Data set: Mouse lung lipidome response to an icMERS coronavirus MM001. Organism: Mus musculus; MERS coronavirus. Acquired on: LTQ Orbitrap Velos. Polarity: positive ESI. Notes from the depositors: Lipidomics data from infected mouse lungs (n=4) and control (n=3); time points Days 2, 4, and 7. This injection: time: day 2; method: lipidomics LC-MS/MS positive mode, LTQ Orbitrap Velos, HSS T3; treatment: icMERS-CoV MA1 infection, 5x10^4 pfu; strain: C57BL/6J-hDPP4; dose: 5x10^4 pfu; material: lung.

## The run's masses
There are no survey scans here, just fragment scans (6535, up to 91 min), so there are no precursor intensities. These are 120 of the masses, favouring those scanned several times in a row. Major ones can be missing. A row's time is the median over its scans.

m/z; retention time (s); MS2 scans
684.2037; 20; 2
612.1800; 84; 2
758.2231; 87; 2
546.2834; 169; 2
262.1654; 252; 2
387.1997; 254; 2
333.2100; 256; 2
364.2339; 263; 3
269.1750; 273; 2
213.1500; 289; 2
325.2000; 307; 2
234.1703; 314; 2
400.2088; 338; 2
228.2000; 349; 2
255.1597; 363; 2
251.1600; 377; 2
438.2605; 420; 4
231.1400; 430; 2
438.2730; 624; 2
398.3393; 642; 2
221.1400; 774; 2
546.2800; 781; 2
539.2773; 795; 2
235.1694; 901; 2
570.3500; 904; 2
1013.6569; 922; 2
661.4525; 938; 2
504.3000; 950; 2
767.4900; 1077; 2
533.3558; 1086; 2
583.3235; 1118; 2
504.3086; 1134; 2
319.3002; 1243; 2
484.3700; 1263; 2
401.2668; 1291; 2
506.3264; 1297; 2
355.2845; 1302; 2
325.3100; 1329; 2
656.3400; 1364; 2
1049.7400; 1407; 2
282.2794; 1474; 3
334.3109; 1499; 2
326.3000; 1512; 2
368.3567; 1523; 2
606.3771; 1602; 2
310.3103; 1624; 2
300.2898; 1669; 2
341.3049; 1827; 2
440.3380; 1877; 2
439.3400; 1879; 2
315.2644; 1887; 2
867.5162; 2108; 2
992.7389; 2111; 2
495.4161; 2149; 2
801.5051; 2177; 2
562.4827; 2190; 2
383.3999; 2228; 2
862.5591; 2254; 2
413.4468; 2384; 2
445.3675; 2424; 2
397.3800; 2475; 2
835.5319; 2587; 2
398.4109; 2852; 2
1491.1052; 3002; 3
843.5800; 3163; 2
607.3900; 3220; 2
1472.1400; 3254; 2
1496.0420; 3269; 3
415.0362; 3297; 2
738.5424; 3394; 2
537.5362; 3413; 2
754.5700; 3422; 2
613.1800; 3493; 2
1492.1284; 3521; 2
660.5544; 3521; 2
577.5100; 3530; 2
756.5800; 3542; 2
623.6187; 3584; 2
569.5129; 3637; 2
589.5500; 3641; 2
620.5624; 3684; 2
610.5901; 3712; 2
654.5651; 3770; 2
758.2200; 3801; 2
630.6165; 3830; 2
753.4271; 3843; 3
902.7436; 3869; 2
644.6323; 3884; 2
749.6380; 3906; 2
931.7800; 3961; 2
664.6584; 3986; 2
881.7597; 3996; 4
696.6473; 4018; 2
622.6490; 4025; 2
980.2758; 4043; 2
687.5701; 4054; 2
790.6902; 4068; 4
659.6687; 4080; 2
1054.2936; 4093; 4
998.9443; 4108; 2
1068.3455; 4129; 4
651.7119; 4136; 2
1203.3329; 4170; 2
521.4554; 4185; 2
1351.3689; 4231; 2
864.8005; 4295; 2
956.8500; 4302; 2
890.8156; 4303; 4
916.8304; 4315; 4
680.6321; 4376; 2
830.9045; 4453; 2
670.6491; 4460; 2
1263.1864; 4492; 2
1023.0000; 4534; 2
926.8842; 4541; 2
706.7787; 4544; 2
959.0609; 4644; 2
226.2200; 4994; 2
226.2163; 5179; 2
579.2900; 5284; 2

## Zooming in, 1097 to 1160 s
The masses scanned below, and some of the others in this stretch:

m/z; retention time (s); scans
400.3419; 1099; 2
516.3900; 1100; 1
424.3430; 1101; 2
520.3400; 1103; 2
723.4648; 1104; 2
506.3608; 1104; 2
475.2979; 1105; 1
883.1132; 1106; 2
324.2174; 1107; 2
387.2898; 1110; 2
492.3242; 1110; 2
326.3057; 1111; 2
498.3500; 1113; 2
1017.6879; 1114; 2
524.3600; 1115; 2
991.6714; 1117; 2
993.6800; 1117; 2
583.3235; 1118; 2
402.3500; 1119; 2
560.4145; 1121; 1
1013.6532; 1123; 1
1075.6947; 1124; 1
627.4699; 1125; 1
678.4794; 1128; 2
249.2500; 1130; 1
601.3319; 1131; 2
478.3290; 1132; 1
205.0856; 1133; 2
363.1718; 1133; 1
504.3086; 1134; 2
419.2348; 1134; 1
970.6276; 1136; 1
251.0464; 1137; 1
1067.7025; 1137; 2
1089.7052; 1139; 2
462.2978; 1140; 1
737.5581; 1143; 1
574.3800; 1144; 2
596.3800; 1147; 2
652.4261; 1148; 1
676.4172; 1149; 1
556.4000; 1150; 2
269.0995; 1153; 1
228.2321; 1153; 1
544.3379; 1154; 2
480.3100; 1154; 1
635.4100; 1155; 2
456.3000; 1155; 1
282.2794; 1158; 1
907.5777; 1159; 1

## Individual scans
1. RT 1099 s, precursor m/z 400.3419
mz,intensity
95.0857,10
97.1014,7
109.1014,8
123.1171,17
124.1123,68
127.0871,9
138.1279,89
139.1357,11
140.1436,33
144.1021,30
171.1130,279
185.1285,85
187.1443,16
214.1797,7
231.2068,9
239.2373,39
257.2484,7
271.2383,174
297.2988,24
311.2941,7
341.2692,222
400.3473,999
Mass differences fit C3H9N to 341.2692. Small ions: 140.1436 C9H18N+, 138.1279 C9H16N+, 124.1123 C8H14N+, 123.1171 C9H15+. No confident formula. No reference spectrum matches.

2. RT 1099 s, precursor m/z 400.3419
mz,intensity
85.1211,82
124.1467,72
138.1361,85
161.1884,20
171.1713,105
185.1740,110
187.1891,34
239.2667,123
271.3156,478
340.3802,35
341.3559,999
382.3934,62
Best ion formula, uncertain: C23H46NO4+.

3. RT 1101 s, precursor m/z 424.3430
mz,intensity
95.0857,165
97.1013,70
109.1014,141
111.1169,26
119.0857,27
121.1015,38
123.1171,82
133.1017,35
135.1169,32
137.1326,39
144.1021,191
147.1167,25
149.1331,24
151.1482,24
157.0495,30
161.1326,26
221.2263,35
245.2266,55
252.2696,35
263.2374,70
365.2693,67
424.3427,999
Best ion formula, uncertain: C25H46NO4+.
Annotated peaks: 95.0857 C7H11+; 97.1013 C7H13+; 109.1014 C8H13+; 111.1169 C8H15+; 119.0857 C9H11+; 121.1015 C9H13+; 123.1171 C9H15+; 133.1017 C10H13+; 135.1169 C10H15+; 137.1326 C10H17+; 144.1021 C7H14NO2+; 147.1167 C11H15+; 149.1331 C11H17+; 151.1482 C11H19+; 157.0495 C7H9O4+; 161.1326 C12H17+; 221.2263 C16H29+; 245.2266 C18H29+ (C7H17NO4 lost); 252.2696 C17H34N+ (C8H12O4 lost); 263.2374 C18H31O+ (C7H15NO3 lost); 365.2693 C22H37O4+ (C3H9N lost); 424.3427 C25H46NO4+ precursor

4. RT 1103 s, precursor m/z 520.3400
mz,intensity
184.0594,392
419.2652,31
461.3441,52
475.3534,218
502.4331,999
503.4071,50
The ion is C26H51NO7P+. This scan alone may not settle the call. Much of the strong signal is not assigned to this ion.

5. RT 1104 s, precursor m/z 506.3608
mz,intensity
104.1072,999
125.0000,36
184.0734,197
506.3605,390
Probably LPC O-18:2, C26H52NO6P, as [M+H]+.
Annotated peaks: 104.1072 C5H14NO+; 184.0734 C5H15NO4P+; 506.3605 C26H53NO6P+ precursor

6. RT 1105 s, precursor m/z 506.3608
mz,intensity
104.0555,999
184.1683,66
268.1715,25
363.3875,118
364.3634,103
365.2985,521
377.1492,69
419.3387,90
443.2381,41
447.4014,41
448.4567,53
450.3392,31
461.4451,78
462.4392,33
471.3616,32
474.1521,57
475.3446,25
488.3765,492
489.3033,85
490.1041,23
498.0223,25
The ion is C26H53NO6P+. This scan alone may not settle the call.

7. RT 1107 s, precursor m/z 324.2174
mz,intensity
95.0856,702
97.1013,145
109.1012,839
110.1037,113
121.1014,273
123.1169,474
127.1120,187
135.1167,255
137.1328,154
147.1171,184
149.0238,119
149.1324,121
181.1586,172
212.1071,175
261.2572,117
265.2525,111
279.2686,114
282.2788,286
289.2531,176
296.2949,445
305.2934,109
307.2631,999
Small ions: 149.1324 C11H17+, 147.1171 C11H15+, 137.1328 C10H17+, 135.1167 C10H15+, 123.1169 C9H15+, 121.1014 C9H13+, 109.1012 C8H13+, 97.1013 C7H13+, 95.0856 C7H11+. No confident formula. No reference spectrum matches.

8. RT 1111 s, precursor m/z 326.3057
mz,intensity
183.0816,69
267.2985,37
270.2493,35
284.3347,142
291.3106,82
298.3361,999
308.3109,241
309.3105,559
The ion is C20H40NO2+. This scan alone may not settle the call. Much of the strong signal is not assigned to this ion.

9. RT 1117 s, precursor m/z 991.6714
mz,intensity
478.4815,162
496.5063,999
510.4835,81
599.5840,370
The ion is C48H101N2O14P2+. This scan alone may not settle the call.
Annotated peaks: 496.5063 C32H66NO2+

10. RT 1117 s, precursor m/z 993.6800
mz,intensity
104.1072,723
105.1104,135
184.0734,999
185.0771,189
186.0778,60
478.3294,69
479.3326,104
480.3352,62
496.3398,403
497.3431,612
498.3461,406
Best ion formula, uncertain: C48H101N2O14P2+. The selected precursor is its M+2 isotope peak.

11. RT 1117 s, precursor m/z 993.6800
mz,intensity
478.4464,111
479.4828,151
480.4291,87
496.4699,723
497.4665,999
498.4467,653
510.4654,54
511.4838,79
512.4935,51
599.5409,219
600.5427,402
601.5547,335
Best ion formula, uncertain: C48H101N2O14P2+. The selected precursor is its M+2 isotope peak.

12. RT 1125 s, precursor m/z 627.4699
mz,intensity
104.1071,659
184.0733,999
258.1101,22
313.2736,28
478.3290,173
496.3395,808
Ion C31H68N2O8P+, likely [M+NH4]+ of C31H64NO8P; structure open. Likely class: Glycerophospholipids.
Annotated peaks: 104.1071 C5H14NO+; 184.0733 C5H15NO4P+; 496.3395 C24H51NO7P+ (C7H17NO lost)
Candidates for C31H64NO8P [M+NH4]+, with the chance of each: CCCCCCCCCCCCCCCC(=O)OCC(COP(=O)([O-])OCC[N+](C)(C)C)OC(O)CCCCCC (in silico) (0.07); CCCCCCCCCCCCCCCC(=O)OCC(COP(=O)([O-])OCC[N+](C)(C)C)OCCCCCCCO (in silico) (0.06); other (0.87)

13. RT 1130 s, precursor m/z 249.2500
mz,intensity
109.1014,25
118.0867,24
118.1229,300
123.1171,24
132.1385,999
No confident formula. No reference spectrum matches.

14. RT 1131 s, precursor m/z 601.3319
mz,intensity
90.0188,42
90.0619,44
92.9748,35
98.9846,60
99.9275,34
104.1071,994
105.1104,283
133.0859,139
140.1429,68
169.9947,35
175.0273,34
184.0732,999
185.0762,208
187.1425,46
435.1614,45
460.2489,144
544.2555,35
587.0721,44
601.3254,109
Small ions: 140.1429 C9H18N+, 104.1071 C5H14NO+. No confident formula. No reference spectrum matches.

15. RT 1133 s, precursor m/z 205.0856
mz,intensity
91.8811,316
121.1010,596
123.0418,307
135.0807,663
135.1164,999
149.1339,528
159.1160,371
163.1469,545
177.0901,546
Best ion formula, uncertain: C12H13O3+. This scan alone may not settle the call.

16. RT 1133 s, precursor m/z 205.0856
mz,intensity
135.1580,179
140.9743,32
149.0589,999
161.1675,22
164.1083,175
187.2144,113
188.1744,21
Best ion formula, uncertain: C12H13O3+.
Annotated peaks: 149.0589 C9H9O2+ (C3H4O lost)

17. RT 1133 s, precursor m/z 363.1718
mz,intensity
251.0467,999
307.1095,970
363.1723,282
Best ion formula, uncertain: C20H28O4P+. Likely class: Organic phosphoric acids and derivatives.
Annotated peaks: 251.0467 C12H12O4P+ (C8H16 lost); 307.1095 C16H20O4P+ (C4H8 lost); 363.1723 C20H28O4P+ precursor
Candidates for C20H27O4P [M+H]+, with the chance of each: bis(4-tert-butylphenyl) hydrogen phosphate, CC(C)(C)c1ccc(OP(=O)(O)Oc2ccc(C(C)(C)C)cc2)cc1 (0.23); bis(2-tert-butylphenyl) hydrogen phosphate, CC(C)(C)c1ccccc1OP(=O)(O)Oc1ccccc1C(C)(C)C (0.08); other (0.69)

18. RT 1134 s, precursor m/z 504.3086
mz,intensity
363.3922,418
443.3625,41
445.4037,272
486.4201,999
The ion is C25H47NO7P+. This scan alone may not settle the call.

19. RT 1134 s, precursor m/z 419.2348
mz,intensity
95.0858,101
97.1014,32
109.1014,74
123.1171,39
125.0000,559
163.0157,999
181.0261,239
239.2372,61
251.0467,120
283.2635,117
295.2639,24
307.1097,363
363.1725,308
Mass differences fit C4H8 to 363.1725. Small ions: 109.1014 C8H13+, 95.0858 C7H11+. No confident formula. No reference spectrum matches.

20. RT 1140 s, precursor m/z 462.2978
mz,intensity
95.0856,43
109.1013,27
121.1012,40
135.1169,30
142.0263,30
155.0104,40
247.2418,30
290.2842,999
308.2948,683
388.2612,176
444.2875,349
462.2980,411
Probably LPE O-18:3, C23H44NO6P, as [M+H]+.
Annotated peaks: 95.0856 C7H11+; 290.2842 C20H36N+ (C3H9O6P lost); 308.2948 C20H38NO+ (C3H7O5P lost); 388.2612 C20H39NO4P+ (C3H6O2 lost); 444.2875 C23H43NO5P+ (H2O lost); 462.2980 C23H45NO6P+ precursor

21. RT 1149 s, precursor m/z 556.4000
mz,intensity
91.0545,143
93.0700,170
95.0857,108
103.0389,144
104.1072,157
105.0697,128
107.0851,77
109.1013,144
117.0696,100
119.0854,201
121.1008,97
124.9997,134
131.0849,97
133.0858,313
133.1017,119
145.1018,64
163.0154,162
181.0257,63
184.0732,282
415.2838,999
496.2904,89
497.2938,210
Small ions: 145.1018 C11H13+, 133.1017 C10H13+, 119.0854 C9H11+, 109.1013 C8H13+, 105.0697 C8H9+, 104.1072 C5H14NO+, 103.0389 C4H7O3+, 95.0857 C7H11+, 93.0700 C7H9+, 91.0545 C7H7+. Candidate ion formulas, none certain: C34H54NO5+ 0.41. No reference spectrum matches.

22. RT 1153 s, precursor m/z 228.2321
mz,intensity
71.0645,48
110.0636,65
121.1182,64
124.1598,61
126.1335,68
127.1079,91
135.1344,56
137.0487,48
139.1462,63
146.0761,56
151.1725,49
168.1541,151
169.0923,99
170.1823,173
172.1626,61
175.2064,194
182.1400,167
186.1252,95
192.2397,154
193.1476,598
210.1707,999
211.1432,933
Best ion formula, uncertain: C14H30NO+. Much of the strong signal is not assigned to this ion.

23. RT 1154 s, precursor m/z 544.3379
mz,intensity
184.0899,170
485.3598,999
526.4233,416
The ion is C26H52NNaO7P+. This scan alone may not settle the call. Much of the strong signal is not assigned to this ion.

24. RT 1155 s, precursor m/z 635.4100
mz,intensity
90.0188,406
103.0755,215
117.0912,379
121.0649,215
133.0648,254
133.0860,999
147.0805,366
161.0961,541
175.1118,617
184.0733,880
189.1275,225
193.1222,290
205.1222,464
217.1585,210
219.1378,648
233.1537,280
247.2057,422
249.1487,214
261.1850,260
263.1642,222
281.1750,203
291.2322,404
Candidate ion formulas, none certain: C43H55O4+ 0.10. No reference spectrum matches.

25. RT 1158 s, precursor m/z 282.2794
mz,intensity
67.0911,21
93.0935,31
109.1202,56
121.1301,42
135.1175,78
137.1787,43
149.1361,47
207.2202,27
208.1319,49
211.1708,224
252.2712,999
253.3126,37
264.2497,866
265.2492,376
The ion is C18H36NO+.

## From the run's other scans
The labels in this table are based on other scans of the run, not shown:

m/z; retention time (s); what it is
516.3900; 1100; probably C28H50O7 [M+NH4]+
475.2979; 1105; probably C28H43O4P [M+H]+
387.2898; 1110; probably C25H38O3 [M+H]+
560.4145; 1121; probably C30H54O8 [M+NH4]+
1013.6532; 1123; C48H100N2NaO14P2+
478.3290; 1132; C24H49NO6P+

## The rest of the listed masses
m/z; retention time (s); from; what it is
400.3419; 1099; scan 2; tentatively C23H46NO4+
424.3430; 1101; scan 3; tentatively C25H46NO4+
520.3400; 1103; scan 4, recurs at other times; probably C26H51NO7P+ (the spectrum may be mixed) (perhaps background, or a peak's tail)
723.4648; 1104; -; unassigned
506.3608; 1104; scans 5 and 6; likely LPC O-18:2, C26H52NO6P [M+H]+
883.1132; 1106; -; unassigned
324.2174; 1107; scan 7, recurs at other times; unassigned (perhaps background, or a peak's tail)
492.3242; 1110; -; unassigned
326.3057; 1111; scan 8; probably C20H40NO2+ (the spectrum may be mixed)
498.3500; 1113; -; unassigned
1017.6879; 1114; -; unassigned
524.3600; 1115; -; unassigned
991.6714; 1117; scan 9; probably C48H101N2O14P2+
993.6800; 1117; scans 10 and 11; perhaps an isotope peak of C48H101N2O14P2+
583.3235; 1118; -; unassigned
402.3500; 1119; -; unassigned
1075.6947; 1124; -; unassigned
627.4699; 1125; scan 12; probably C31H64NO8P [M+NH4]+
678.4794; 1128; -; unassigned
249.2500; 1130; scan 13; unassigned
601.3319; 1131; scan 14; unassigned
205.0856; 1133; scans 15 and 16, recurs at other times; tentatively C12H13O3+ (perhaps background, or a peak's tail)
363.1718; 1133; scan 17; tentatively C20H28O4P+
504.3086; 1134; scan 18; probably C25H47NO7P+
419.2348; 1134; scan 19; unassigned
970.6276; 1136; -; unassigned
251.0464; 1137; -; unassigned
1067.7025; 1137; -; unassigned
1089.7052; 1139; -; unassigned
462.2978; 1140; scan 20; likely LPE O-18:3, C23H44NO6P [M+H]+
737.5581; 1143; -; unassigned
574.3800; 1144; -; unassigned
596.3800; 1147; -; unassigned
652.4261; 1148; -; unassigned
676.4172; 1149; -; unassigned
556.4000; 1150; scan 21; unassigned
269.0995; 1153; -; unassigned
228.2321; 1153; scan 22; tentatively C14H30NO+ (the spectrum may be mixed)
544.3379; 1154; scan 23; probably C26H52NNaO7P+ (the spectrum may be mixed)
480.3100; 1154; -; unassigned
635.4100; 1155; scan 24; unassigned
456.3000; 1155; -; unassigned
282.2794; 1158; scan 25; probably C18H36NO+
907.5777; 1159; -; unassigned